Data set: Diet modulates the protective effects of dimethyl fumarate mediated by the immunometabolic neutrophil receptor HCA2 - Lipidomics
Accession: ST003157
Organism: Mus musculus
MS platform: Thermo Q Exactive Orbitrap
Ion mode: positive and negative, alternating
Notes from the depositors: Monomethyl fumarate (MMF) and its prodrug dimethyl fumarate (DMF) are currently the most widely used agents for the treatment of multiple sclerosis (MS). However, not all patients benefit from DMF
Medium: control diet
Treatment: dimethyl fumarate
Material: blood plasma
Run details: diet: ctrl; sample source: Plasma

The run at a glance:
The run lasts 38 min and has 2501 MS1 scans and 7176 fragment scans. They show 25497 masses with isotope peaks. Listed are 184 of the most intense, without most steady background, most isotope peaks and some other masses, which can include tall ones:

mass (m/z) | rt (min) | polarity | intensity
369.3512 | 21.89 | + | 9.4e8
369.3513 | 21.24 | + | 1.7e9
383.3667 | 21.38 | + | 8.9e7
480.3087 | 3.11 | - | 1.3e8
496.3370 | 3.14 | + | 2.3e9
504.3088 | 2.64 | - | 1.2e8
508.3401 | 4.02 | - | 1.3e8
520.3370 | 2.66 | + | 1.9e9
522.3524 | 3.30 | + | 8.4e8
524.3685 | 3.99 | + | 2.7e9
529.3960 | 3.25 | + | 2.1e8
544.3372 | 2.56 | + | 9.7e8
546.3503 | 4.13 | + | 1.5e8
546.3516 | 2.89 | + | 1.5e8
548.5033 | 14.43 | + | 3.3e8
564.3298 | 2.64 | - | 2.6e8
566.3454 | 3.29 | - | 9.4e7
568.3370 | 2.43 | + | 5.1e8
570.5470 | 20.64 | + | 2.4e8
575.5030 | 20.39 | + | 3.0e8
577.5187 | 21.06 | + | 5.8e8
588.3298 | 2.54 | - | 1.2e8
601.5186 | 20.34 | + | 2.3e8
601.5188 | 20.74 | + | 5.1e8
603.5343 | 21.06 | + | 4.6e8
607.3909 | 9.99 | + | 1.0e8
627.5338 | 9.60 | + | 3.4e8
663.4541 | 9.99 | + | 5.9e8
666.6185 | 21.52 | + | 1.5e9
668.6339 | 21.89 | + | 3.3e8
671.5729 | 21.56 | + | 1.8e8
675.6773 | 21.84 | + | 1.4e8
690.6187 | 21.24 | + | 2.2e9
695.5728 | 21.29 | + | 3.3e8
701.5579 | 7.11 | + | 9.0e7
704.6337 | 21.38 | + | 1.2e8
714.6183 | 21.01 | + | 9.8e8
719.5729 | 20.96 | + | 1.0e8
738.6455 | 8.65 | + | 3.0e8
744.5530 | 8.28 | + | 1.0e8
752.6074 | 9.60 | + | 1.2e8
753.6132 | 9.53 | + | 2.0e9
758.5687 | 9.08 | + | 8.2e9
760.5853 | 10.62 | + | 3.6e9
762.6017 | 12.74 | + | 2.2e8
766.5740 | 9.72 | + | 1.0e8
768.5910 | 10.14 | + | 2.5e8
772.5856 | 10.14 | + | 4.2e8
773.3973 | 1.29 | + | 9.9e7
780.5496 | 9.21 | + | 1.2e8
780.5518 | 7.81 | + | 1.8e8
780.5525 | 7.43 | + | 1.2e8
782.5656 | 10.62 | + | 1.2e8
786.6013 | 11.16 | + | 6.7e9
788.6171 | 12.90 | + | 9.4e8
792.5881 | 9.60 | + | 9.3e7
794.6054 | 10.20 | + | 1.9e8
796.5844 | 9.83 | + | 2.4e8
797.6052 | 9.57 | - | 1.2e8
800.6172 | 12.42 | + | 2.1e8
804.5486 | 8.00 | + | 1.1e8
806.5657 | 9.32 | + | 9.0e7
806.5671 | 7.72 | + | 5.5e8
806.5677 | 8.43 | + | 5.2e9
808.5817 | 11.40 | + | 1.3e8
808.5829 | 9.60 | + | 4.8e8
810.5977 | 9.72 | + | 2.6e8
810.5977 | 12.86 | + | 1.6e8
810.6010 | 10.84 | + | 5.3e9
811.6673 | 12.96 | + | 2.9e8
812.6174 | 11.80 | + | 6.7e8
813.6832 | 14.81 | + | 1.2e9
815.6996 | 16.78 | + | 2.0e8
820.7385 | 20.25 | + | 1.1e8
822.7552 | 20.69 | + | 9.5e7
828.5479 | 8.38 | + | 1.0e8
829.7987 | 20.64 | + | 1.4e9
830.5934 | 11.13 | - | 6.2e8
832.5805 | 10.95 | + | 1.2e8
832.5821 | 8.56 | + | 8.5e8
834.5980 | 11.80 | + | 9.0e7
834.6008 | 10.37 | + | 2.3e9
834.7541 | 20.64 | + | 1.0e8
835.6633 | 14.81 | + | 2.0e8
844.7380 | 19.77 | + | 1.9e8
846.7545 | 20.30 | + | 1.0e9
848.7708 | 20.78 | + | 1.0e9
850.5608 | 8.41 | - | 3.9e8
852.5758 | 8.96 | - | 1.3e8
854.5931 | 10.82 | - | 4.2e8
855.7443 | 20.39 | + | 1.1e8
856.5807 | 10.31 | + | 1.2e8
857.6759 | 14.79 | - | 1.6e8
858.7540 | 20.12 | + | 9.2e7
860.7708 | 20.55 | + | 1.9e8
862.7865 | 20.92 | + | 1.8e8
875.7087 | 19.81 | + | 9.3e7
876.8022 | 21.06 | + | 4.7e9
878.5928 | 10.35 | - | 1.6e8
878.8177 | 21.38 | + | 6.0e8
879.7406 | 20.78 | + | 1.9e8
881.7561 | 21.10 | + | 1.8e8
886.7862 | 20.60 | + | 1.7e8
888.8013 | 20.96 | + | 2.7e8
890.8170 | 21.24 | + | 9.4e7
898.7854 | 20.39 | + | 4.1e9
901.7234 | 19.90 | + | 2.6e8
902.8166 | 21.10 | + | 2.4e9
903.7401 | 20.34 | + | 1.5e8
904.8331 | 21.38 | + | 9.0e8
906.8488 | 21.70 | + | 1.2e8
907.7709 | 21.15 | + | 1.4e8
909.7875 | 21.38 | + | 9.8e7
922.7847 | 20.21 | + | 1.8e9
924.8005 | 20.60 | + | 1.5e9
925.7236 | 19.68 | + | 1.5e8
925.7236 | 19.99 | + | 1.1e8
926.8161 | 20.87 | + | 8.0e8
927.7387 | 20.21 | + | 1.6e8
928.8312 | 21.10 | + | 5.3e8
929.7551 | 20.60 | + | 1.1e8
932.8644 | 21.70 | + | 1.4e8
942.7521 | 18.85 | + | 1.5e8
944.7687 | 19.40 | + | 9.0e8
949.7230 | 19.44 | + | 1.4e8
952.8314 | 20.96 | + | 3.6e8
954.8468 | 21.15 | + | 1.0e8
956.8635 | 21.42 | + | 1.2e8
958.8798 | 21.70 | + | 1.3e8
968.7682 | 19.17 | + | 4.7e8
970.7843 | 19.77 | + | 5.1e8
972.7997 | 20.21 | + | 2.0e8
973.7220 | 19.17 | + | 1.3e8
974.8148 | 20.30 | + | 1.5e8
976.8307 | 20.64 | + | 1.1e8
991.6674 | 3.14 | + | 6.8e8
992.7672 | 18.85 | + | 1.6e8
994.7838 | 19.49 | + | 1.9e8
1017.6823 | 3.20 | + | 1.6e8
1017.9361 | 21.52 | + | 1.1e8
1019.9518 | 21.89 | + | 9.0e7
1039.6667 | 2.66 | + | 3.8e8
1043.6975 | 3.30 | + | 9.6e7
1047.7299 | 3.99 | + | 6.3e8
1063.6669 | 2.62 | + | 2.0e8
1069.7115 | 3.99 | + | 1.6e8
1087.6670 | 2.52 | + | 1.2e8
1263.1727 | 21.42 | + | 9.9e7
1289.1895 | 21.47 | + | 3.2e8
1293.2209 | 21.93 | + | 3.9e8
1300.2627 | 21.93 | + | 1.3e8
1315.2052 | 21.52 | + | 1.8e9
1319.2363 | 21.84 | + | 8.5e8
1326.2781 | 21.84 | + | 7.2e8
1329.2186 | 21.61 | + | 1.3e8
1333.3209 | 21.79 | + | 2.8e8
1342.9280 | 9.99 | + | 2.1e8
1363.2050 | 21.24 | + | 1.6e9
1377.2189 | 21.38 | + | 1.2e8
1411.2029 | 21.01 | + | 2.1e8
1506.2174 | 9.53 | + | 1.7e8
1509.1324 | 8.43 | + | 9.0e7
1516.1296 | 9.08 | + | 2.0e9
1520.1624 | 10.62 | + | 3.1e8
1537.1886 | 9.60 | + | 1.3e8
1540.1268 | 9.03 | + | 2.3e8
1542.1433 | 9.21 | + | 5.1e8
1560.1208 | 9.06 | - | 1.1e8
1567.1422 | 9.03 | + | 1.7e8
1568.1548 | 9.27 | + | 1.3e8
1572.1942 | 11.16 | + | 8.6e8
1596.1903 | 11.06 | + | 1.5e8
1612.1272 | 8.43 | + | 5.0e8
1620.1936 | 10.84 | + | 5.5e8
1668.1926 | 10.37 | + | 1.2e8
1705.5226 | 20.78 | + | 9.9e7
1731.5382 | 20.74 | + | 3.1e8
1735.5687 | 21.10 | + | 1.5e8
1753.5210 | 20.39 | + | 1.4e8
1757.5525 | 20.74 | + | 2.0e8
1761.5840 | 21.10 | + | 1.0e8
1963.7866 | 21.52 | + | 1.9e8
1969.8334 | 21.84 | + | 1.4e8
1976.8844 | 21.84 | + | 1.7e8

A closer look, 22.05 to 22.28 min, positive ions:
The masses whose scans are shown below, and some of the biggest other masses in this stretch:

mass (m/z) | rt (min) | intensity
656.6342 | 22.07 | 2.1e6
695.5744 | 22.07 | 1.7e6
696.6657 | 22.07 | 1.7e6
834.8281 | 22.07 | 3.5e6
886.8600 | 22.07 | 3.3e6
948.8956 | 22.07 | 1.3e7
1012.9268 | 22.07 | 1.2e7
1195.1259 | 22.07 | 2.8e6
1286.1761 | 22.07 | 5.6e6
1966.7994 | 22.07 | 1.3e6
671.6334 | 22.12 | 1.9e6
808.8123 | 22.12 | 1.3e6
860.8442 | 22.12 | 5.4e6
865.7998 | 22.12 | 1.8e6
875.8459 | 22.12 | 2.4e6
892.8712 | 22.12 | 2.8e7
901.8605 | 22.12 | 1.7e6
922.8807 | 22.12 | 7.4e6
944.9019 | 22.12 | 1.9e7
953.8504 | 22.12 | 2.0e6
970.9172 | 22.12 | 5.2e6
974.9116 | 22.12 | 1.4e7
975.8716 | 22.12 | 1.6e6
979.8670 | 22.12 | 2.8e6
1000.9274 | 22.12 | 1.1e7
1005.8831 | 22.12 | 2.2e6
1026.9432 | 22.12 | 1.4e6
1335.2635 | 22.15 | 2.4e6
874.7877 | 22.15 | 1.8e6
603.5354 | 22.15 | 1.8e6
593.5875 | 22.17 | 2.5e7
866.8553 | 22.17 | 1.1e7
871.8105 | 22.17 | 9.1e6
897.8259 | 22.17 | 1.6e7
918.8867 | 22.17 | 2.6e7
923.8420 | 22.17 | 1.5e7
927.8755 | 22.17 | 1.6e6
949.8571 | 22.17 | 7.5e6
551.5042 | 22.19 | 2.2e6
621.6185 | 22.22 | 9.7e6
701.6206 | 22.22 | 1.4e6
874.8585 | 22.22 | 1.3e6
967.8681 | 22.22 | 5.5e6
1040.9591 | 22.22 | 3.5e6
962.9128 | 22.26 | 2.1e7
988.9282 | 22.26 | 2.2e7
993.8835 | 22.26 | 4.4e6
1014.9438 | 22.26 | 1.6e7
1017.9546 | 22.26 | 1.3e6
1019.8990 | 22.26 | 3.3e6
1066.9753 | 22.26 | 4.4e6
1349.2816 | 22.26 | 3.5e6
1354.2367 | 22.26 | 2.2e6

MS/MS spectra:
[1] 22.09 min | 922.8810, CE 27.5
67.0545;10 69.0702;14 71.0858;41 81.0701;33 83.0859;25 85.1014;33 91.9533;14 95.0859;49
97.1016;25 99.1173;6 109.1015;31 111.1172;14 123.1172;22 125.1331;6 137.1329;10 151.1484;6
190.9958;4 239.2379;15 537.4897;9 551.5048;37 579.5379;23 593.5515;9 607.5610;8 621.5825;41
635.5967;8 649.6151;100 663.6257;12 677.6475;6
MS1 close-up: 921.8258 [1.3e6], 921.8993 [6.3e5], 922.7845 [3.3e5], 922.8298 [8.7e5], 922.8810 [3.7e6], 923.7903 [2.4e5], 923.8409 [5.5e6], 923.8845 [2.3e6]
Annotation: Level 3: TG 55:0 | C58H112O6 | [M+NH4]+.
Fragment ions: 677.6475 C44H85O4+ | 663.6257 C43H83O4+ | 649.6151 C42H81O4+ | 635.5967 C41H79O4+ | 621.5825 C40H77O4+ | 593.5515 C38H73O4+ | 579.5379 C37H71O4+ | 551.5048 C35H67O4+ | 537.4897 C34H65O4+ | 239.2379 C16H31O+ | 151.1484 C11H19+ | 137.1329 C10H17+ | 125.1331 C9H17+ | 123.1172 C9H15+ | 111.1172 C8H15+ | 109.1015 C8H13+ | 99.1173 C7H15+ | 97.1016 C7H13+ | 95.0859 C7H11+ | 85.1014 C6H13+ | 83.0859 C6H11+ | 81.0701 C6H9+ | 71.0858 C5H11+ | 69.0702 C5H9+ | 67.0545 C5H7+

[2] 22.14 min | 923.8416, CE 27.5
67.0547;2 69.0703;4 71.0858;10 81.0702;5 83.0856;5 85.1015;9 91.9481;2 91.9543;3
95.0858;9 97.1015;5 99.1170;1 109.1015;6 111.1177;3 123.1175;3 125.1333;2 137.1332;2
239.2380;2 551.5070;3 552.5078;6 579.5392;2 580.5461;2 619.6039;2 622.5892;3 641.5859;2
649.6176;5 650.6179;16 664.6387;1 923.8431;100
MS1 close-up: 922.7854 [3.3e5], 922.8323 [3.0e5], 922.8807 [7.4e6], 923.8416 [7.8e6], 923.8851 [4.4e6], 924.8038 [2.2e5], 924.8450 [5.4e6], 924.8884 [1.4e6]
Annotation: Tentative composition C59H112NaO5+.
Fragment ions: 923.8431 precursor | 579.5392 C37H71O4+ | 239.2380 C16H31O+ | 137.1332 C10H17+ | 125.1333 C9H17+ | 123.1175 C9H15+ | 111.1177 C8H15+ | 109.1015 C8H13+ | 99.1170 C7H15+ | 97.1015 C7H13+ | 95.0858 C7H11+ | 85.1015 C6H13+ | 83.0856 C6H11+ | 81.0702 C6H9+ | 71.0858 C5H11+ | 69.0703 C5H9+ | 67.0547 C5H7+

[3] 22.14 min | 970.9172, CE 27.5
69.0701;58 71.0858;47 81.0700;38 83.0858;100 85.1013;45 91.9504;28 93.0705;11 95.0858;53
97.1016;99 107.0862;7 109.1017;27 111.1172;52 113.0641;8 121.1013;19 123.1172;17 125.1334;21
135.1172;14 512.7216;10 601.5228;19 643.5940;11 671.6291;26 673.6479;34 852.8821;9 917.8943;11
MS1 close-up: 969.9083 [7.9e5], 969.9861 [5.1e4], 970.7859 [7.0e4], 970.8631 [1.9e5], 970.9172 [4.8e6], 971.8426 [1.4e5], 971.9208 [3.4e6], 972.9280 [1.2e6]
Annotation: Likely formula C63H116O5 ([M+NH4]+, ion C63H120NO5+).
Fragment ions: 917.8943 C60H117O5+ (loss of C3H3N) | 852.8821 C55H114NO4+ (loss of C8H6O) | 673.6479 C45H85O3+ | 601.5228 C39H69O4+ | 135.1172 C10H15+ | 125.1334 C9H17+ | 123.1172 C9H15+ | 121.1013 C9H13+ | 111.1172 C8H15+ | 109.1017 C8H13+ | 107.0862 C8H11+ | 97.1016 C7H13+ | 95.0858 C7H11+ | 93.0705 C7H9+ | 85.1013 C6H13+ | 83.0858 C6H11+ | 81.0700 C6H9+ | 71.0858 C5H11+ | 69.0701 C5H9+

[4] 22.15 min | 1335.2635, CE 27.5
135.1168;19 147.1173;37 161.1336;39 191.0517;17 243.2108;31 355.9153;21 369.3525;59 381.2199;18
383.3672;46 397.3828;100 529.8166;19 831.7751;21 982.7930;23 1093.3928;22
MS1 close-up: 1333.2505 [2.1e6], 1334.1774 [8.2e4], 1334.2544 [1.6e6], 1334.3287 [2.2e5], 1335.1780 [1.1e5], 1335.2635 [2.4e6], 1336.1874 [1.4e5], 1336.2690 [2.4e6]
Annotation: Small ions: 161.1336 C12H17+, 147.1173 C11H15+.

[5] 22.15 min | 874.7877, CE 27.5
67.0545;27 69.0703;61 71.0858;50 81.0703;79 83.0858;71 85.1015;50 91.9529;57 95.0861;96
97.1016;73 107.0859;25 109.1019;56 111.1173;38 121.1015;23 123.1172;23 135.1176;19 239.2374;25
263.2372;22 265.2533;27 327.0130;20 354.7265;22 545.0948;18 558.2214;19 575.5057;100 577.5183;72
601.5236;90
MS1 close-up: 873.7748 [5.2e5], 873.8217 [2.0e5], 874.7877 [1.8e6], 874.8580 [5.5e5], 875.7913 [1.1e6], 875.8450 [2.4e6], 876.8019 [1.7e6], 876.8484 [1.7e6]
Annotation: [M+NH4]+ of TG 52:3, C55H100O6 (rule-based lipid annotation). Sum composition; the individual chains are not resolved.
Fragment ions: 601.5236 C39H69O4+ | 577.5183 C37H69O4+ | 575.5057 C37H67O4+ | 265.2533 C18H33O+ | 263.2372 C18H31O+ | 239.2374 C16H31O+ | 135.1176 C10H15+ | 123.1172 C9H15+ | 121.1015 C9H13+ | 111.1173 C8H15+ | 109.1019 C8H13+ | 107.0859 C8H11+ | 97.1016 C7H13+ | 95.0861 C7H11+ | 85.1015 C6H13+ | 83.0858 C6H11+ | 81.0703 C6H9+ | 71.0858 C5H11+ | 69.0703 C5H9+ | 67.0545 C5H7+

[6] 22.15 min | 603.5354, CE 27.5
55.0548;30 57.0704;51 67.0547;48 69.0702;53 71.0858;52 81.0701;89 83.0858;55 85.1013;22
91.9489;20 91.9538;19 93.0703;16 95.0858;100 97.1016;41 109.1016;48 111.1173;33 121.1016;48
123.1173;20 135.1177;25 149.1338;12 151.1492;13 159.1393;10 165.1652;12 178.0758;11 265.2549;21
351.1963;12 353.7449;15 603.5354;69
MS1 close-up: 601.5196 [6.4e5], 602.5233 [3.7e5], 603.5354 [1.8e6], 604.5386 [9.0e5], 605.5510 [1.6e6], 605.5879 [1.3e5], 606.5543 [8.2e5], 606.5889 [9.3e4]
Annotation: Ion formula C39H71O4+; adduct and structure open. Class: Glycerolipids.
Fragment ions: 603.5354 precursor | 265.2549 C18H33O+ | 165.1652 C12H21+ | 159.1393 C9H19O2+ | 151.1492 C11H19+ | 149.1338 C11H17+ | 135.1177 C10H15+ | 123.1173 C9H15+ | 121.1016 C9H13+ | 111.1173 C8H15+ | 109.1016 C8H13+ | 97.1016 C7H13+ | 95.0858 C7H11+ | 93.0703 C7H9+ | 85.1013 C6H13+ | 83.0858 C6H11+ | 81.0701 C6H9+ | 71.0858 C5H11+ | 69.0702 C5H9+ | 67.0547 C5H7+ | 57.0704 C4H9+ | 55.0548 C4H7+

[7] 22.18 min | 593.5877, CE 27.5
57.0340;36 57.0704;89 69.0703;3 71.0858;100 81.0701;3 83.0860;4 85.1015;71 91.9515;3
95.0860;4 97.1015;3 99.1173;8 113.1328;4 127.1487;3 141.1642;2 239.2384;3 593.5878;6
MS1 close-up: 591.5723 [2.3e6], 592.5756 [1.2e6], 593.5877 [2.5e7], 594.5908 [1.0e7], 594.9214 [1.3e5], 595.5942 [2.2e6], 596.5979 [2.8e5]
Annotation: Tentative formulas, best first: C39H77O3+ 0.84. Top candidate: [M+H]+ of C39H76O3. If C39H77O3+: assigned product ions: 113.1328 C8H17+, 99.1173 C7H15+, 85.1015 C6H13+, 83.0860 C6H11+, 71.0858 C5H11+, 57.0704 C4H9+, 57.0340 C3H5O+.

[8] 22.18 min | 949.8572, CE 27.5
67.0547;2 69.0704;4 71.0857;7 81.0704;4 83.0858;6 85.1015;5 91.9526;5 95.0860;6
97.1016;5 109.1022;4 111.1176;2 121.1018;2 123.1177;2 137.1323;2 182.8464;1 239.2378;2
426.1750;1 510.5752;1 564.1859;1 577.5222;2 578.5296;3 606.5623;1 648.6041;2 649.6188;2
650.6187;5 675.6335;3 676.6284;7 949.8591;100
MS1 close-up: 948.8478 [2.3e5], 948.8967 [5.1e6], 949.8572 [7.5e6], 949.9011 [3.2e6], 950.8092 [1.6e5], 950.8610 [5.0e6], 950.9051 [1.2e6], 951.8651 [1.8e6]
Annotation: Tentative composition C61H114NaO5+.
Fragment ions: 949.8591 precursor | 649.6188 C42H81O4+ | 239.2378 C16H31O+ | 137.1323 C10H17+ | 123.1177 C9H15+ | 121.1018 C9H13+ | 111.1176 C8H15+ | 109.1022 C8H13+ | 97.1016 C7H13+ | 95.0860 C7H11+ | 85.1015 C6H13+ | 83.0858 C6H11+ | 81.0704 C6H9+ | 71.0857 C5H11+ | 69.0704 C5H9+ | 67.0547 C5H7+

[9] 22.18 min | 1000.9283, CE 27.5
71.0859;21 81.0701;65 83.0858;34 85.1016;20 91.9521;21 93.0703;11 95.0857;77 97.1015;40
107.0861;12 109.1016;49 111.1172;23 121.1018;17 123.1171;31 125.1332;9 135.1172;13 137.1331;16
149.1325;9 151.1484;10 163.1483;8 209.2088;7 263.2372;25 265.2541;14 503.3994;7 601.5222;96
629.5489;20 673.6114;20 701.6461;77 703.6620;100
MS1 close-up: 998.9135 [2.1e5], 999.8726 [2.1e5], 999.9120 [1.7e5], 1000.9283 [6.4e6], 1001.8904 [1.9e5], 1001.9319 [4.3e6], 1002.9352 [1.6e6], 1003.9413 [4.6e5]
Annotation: Level 3: TG 61:3 | C64H118O6 | [M+NH4]+.
Fragment ions: 703.6620 C46H87O4+ | 701.6461 C46H85O4+ | 673.6114 C44H81O4+ | 629.5489 C41H73O4+ | 601.5222 C39H69O4+ | 265.2541 C18H33O+ | 263.2372 C18H31O+ | 163.1483 C12H19+ | 151.1484 C11H19+ | 149.1325 C11H17+ | 137.1331 C10H17+ | 135.1172 C10H15+ | 125.1332 C9H17+ | 123.1171 C9H15+ | 121.1018 C9H13+ | 111.1172 C8H15+ | 109.1016 C8H13+ | 107.0861 C8H11+ | 97.1015 C7H13+ | 95.0857 C7H11+ | 93.0703 C7H9+ | 85.1016 C6H13+ | 83.0858 C6H11+ | 81.0701 C6H9+ | 71.0859 C5H11+

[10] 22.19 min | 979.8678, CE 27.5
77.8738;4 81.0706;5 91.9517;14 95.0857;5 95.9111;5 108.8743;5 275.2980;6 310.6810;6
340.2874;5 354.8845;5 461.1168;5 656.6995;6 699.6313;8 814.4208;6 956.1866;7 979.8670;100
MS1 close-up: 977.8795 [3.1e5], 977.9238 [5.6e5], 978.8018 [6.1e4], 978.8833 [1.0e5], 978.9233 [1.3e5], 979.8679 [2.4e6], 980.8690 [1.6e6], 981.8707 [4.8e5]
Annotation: Ion formula C62H116NaO6+; adduct and structure open. Another ion of the same compound would help confirm this.

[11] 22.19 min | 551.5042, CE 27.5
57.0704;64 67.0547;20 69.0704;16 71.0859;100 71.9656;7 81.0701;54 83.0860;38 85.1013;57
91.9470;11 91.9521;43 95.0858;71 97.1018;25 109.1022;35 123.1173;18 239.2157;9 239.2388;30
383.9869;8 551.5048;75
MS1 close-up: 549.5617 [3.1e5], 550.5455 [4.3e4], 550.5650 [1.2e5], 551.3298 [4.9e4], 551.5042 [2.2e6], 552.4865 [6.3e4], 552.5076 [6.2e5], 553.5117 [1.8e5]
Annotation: Tentative composition C35H67O4+.
Fragment ions: 551.5048 precursor | 239.2388 C16H31O+ | 123.1173 C9H15+ | 109.1022 C8H13+ | 97.1018 C7H13+ | 95.0858 C7H11+ | 85.1013 C6H13+ | 83.0860 C6H11+ | 81.0701 C6H9+ | 71.0859 C5H11+ | 69.0704 C5H9+ | 67.0547 C5H7+ | 57.0704 C4H9+

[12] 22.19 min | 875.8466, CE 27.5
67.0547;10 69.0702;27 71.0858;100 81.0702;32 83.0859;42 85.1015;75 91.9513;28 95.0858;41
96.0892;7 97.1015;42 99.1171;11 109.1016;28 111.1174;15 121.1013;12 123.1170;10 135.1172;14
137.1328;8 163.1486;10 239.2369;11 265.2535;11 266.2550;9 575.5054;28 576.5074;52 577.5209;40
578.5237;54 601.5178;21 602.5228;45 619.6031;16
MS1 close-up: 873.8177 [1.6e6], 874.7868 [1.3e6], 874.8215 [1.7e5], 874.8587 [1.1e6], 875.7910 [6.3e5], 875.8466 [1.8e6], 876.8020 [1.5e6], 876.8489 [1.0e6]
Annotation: Tentative composition C57H111O5+.
Fragment ions: 619.6031 C41H79O3+ | 577.5209 C37H69O4+ | 265.2535 C18H33O+ | 239.2369 C16H31O+ | 163.1486 C12H19+ | 137.1328 C10H17+ | 135.1172 C10H15+ | 123.1170 C9H15+ | 121.1013 C9H13+ | 111.1174 C8H15+ | 109.1016 C8H13+ | 99.1171 C7H15+ | 97.1015 C7H13+ | 95.0858 C7H11+ | 85.1015 C6H13+ | 83.0859 C6H11+ | 81.0702 C6H9+ | 71.0858 C5H11+ | 69.0702 C5H9+ | 67.0547 C5H7+

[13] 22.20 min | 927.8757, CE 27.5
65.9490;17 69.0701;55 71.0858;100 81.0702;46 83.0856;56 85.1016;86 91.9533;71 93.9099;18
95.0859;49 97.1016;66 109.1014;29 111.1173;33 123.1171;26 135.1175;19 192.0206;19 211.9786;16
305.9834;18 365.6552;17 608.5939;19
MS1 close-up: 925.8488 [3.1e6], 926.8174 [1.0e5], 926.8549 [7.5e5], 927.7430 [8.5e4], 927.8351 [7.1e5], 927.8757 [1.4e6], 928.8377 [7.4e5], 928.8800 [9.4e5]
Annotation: Appears at about the same time as scan 8, and the two masses fit one molecule, C61H114O5, as [M+Na]+ there and [M+H]+ here. The ion is then C61H115O5+.
Fragment ions: 135.1175 C10H15+ | 123.1171 C9H15+ | 111.1173 C8H15+ | 109.1014 C8H13+ | 97.1016 C7H13+ | 95.0859 C7H11+ | 85.1016 C6H13+ | 83.0856 C6H11+ | 81.0702 C6H9+ | 71.0858 C5H11+ | 69.0701 C5H9+

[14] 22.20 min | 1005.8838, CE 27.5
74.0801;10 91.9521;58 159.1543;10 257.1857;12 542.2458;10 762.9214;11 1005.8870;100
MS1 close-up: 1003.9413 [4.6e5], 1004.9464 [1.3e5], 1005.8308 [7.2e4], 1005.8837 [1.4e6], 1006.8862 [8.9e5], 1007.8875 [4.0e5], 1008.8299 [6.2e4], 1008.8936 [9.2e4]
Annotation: Comes out with scan 9, and the two masses fit one molecule, C64H118O6, as [M+NH4]+ there and [M+Na]+ here. The ion is then C64H118NaO6+.

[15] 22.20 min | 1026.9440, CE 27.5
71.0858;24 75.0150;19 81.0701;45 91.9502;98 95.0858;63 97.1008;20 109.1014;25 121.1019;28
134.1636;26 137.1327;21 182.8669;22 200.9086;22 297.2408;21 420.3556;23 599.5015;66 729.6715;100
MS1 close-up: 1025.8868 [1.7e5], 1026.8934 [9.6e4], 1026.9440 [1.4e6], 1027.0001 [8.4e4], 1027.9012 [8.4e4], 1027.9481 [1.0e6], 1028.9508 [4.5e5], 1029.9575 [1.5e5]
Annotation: Ion formula C66H124NO6+; adduct and structure open. Class: Glycerolipids.
Fragment ions: 599.5015 C39H67O4+ | 137.1327 C10H17+ | 121.1019 C9H13+ | 109.1014 C8H13+ | 97.1008 C7H13+ | 95.0858 C7H11+ | 81.0701 C6H9+ | 71.0858 C5H11+

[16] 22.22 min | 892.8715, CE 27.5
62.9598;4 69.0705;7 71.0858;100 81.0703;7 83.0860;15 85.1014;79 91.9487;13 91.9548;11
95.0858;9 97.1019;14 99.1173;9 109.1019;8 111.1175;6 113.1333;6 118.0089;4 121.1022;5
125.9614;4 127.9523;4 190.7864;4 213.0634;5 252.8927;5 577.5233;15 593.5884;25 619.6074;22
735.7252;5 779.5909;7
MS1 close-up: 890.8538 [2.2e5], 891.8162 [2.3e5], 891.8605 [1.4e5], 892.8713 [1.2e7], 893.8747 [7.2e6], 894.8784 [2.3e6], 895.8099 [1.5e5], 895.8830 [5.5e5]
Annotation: Tentative composition C57H114NO5+.
Fragment ions: 735.7252 C48H95O4+ (loss of C9H19NO) | 619.6074 C41H79O3+ | 593.5884 C39H77O3+ | 121.1022 C9H13+ | 113.1333 C8H17+ | 111.1175 C8H15+ | 109.1019 C8H13+ | 99.1173 C7H15+ | 97.1019 C7H13+ | 95.0858 C7H11+ | 85.1014 C6H13+ | 83.0860 C6H11+ | 81.0703 C6H9+ | 71.0858 C5H11+ | 69.0705 C5H9+

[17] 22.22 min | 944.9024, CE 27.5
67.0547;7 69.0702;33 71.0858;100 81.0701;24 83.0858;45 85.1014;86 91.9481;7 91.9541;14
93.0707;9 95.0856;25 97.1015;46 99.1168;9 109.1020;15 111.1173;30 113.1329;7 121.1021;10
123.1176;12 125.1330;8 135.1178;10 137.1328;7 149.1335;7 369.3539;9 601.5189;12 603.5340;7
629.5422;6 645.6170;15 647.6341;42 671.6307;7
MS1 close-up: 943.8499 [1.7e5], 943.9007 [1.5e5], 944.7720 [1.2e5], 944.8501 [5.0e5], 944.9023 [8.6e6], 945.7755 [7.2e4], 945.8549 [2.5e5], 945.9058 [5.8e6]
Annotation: Comes out with scan 8, and together they fit one molecule, C61H114O5, as [M+Na]+ there and [M+NH4]+ here. That would make the ion C61H118NO5+.
Fragment ions: 671.6307 C45H83O3+ | 647.6341 C43H83O3+ | 645.6170 C43H81O3+ | 603.5340 C39H71O4+ | 369.3539 C27H45+ | 149.1335 C11H17+ | 137.1328 C10H17+ | 135.1178 C10H15+ | 125.1330 C9H17+ | 123.1176 C9H15+ | 121.1021 C9H13+ | 113.1329 C8H17+ | 111.1173 C8H15+ | 109.1020 C8H13+ | 99.1168 C7H15+ | 97.1015 C7H13+ | 95.0856 C7H11+ | 93.0707 C7H9+ | 85.1014 C6H13+ | 83.0858 C6H11+ | 81.0701 C6H9+ | 71.0858 C5H11+ | 69.0702 C5H9+ | 67.0547 C5H7+

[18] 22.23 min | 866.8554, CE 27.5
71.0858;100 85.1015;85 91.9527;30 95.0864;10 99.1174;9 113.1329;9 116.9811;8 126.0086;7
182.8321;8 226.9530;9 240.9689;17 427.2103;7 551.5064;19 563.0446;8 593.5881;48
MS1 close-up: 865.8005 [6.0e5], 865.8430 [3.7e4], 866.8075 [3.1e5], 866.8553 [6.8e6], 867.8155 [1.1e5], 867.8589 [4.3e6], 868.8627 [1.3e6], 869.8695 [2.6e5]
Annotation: Likely formula C55H108O5 ([M+NH4]+, ion C55H112NO5+).
Fragment ions: 593.5881 C39H77O3+ | 113.1329 C8H17+ | 99.1174 C7H15+ | 95.0864 C7H11+ | 85.1015 C6H13+ | 71.0858 C5H11+

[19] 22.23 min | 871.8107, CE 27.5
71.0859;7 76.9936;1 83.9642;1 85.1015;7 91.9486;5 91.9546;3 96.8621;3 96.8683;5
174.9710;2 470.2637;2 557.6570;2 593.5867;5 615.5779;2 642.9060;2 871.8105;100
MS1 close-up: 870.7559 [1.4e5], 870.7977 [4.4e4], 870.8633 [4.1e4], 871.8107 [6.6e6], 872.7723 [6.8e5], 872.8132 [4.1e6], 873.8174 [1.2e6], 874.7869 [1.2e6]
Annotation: Comes out with scan 18, and the two masses fit one molecule, C55H108O5, as [M+NH4]+ there and [M+Na]+ here. The ion is then C55H108NaO5+.

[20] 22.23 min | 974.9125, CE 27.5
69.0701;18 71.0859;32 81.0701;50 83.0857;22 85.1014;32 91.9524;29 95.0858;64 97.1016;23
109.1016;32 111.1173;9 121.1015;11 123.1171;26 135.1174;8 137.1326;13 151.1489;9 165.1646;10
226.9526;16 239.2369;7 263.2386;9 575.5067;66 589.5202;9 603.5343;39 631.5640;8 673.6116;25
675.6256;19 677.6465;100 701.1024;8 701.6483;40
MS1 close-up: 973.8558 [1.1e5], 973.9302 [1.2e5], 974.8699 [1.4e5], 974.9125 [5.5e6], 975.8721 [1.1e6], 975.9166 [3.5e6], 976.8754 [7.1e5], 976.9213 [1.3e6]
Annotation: [M+NH4]+ of TG 59:2, C62H116O6 (rule-based lipid annotation). Sum composition; the individual chains are not resolved.
Fragment ions: 701.6483 C46H85O4+ | 677.6465 C44H85O4+ | 675.6256 C44H83O4+ | 673.6116 C44H81O4+ | 631.5640 C41H75O4+ | 603.5343 C39H71O4+ | 589.5202 C38H69O4+ | 575.5067 C37H67O4+ | 263.2386 C18H31O+ | 239.2369 C16H31O+ | 165.1646 C12H21+ | 151.1489 C11H19+ | 137.1326 C10H17+ | 135.1174 C10H15+ | 123.1171 C9H15+ | 121.1015 C9H13+ | 111.1173 C8H15+ | 109.1016 C8H13+ | 97.1016 C7H13+ | 95.0858 C7H11+ | 85.1014 C6H13+ | 83.0857 C6H11+ | 81.0701 C6H9+ | 71.0859 C5H11+ | 69.0701 C5H9+

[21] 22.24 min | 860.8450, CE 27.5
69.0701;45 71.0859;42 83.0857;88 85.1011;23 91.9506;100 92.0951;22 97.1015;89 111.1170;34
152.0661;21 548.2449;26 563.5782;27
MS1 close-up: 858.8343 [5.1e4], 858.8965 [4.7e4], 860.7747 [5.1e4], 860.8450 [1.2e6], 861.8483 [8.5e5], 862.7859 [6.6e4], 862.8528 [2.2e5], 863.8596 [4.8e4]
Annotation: Small ions: 111.1170 C8H15+, 97.1015 C7H13+, 85.1011 C6H13+, 83.0857 C6H11+, 71.0859 C5H11+, 69.0701 C5H9+.

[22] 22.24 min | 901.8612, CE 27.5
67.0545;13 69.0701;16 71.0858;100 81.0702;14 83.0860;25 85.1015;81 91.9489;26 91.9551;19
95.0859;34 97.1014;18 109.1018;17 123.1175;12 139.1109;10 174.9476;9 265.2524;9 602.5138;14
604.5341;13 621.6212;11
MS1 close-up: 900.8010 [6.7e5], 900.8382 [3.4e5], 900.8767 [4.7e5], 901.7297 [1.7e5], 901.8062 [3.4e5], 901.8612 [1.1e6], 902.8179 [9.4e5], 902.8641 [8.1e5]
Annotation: Elutes with scan 2, and the two masses fit one molecule, C59H112O5, as [M+Na]+ there and [M+H]+ here. From this scan alone: Small ions: 123.1175 C9H15+, 109.1018 C8H13+, 97.1014 C7H13+, 95.0859 C7H11+, 85.1015 C6H13+, 83.0860 C6H11+, 81.0702 C6H9+, 71.0858 C5H11+, 69.0701 C5H9+, 67.0545 C5H7+.

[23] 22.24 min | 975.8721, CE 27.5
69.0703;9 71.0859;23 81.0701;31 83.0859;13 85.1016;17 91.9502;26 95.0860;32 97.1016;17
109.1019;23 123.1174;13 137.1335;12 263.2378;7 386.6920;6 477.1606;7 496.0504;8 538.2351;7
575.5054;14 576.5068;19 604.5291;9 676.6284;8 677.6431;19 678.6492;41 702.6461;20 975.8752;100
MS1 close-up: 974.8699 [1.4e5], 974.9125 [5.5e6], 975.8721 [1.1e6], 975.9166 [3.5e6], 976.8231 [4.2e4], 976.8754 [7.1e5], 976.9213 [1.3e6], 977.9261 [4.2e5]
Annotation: Comes out with scan 3, and the two masses fit one molecule, C63H116O5, as [M+NH4]+ there and [M+Na]+ here. That would make the ion C63H116NaO5+.
Fragment ions: 975.8752 precursor | 263.2378 C18H31O+ | 137.1335 C10H17+ | 123.1174 C9H15+ | 109.1019 C8H13+ | 97.1016 C7H13+ | 95.0860 C7H11+ | 85.1016 C6H13+ | 83.0859 C6H11+ | 81.0701 C6H9+ | 71.0859 C5H11+ | 69.0703 C5H9+

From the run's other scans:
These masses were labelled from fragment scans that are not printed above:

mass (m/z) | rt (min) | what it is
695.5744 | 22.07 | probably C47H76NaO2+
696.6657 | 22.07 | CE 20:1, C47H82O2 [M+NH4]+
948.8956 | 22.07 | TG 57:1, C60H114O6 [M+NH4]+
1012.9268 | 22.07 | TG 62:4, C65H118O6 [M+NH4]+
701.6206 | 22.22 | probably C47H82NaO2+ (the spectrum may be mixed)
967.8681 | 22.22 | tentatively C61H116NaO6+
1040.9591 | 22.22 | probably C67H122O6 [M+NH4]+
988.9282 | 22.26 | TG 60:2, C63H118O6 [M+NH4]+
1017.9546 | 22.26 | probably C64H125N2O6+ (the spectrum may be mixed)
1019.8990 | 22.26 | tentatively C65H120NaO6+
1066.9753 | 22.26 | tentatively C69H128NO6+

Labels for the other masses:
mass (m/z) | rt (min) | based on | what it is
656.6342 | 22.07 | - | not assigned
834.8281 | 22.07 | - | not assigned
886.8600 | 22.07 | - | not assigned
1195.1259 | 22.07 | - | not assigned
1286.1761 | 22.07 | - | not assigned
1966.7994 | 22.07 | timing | probably [2M+H]+ of the molecule that gives 1000.9274 (TG 61:3)
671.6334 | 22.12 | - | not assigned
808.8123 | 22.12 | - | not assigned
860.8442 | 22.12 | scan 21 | not assigned
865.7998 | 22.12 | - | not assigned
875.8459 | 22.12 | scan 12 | tentatively C57H111O5+
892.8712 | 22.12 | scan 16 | tentatively C57H114NO5+
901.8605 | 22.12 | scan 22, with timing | probably [M+H]+ of the molecule that gives 923.8420 (tentatively C59H112O5)
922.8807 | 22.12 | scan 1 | TG 55:0, C58H112O6 [M+NH4]+
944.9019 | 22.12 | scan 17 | tentatively C61H118NO5+, which with 927.8755 and 949.8571 fits [M+NH4]+ of C61H114O5
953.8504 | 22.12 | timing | probably [M+Na]+ of the molecule that gives 948.8956 (TG 57:1)
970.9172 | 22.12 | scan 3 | probably C63H116O5 [M+NH4]+
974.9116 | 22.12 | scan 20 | TG 59:2, C62H116O6 [M+NH4]+
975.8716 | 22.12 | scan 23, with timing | probably [M+Na]+ of the molecule that gives 970.9172 (C63H116O5)
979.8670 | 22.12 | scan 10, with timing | probably [M+Na]+ of the molecule that gives 974.9116 (TG 59:2)
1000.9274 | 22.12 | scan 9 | TG 61:3, C64H118O6 [M+NH4]+
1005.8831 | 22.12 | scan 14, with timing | probably [M+Na]+ of the molecule that gives 1000.9274 (TG 61:3)
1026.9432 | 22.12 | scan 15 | C66H124NO6+
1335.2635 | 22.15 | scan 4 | not assigned
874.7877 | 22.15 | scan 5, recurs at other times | TG 52:3, C55H100O6 [M+NH4]+ (perhaps background, or a peak's tail)
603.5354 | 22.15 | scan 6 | C39H71O4+
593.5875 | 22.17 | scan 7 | not assigned
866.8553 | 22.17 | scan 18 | probably C55H108O5 [M+NH4]+
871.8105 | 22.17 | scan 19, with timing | probably [M+Na]+ of the molecule that gives 866.8553 (C55H108O5)
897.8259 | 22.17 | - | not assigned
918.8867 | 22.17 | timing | probably [M+NH4]+ of the molecule that gives 923.8420 (tentatively C59H112O5)
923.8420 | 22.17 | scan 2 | tentatively C59H112NaO5+, which with 901.8605 and 918.8867 fits [M+Na]+ of C59H112O5
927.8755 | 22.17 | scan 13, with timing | probably [M+H]+ of the molecule that gives 944.9019 (tentatively C61H114O5)
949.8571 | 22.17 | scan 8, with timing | probably [M+Na]+ of the molecule that gives 944.9019 (tentatively C61H114O5)
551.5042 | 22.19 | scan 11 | tentatively C35H67O4+
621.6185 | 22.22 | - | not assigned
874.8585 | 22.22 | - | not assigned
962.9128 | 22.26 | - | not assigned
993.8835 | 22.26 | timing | probably [M+Na]+ of the molecule that gives 988.9282 (TG 60:2)
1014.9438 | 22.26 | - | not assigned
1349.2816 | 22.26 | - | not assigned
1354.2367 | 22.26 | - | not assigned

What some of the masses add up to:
- At 22.07 min, 2 masses probably come from one molecule, TG 57:1 (C60H114O6): 948.8956 [M+NH4]+ and 953.8504 [M+Na]+.
- At 22.12 min, 2 masses probably come from one molecule, TG 59:2 (C62H116O6): 974.9116 [M+NH4]+ and 979.8670 [M+Na]+.
- At 22.12 min, 3 masses probably come from one molecule, TG 61:3 (C64H118O6): 1000.9274 [M+NH4]+, 1005.8831 [M+Na]+ and 1966.7994 [2M+H]+.
- At 22.12 min, 2 masses probably come from one molecule, C63H116O5: 970.9172 [M+NH4]+ and 975.8716 [M+Na]+.
- At 22.12 min, 3 masses probably come from one molecule, C61H114O5: 944.9019 [M+NH4]+, 927.8755 [M+H]+ and 949.8571 [M+Na]+.
- At 22.17 min, 2 masses probably come from one molecule, C55H108O5: 866.8553 [M+NH4]+ and 871.8105 [M+Na]+.
- At 22.17 min, 3 masses probably come from one molecule, C59H112O5: 923.8420 [M+Na]+, 901.8605 [M+H]+ and 918.8867 [M+NH4]+.
- At 22.26 min, 2 masses probably come from one molecule, TG 60:2 (C63H118O6): 988.9282 [M+NH4]+ and 993.8835 [M+Na]+.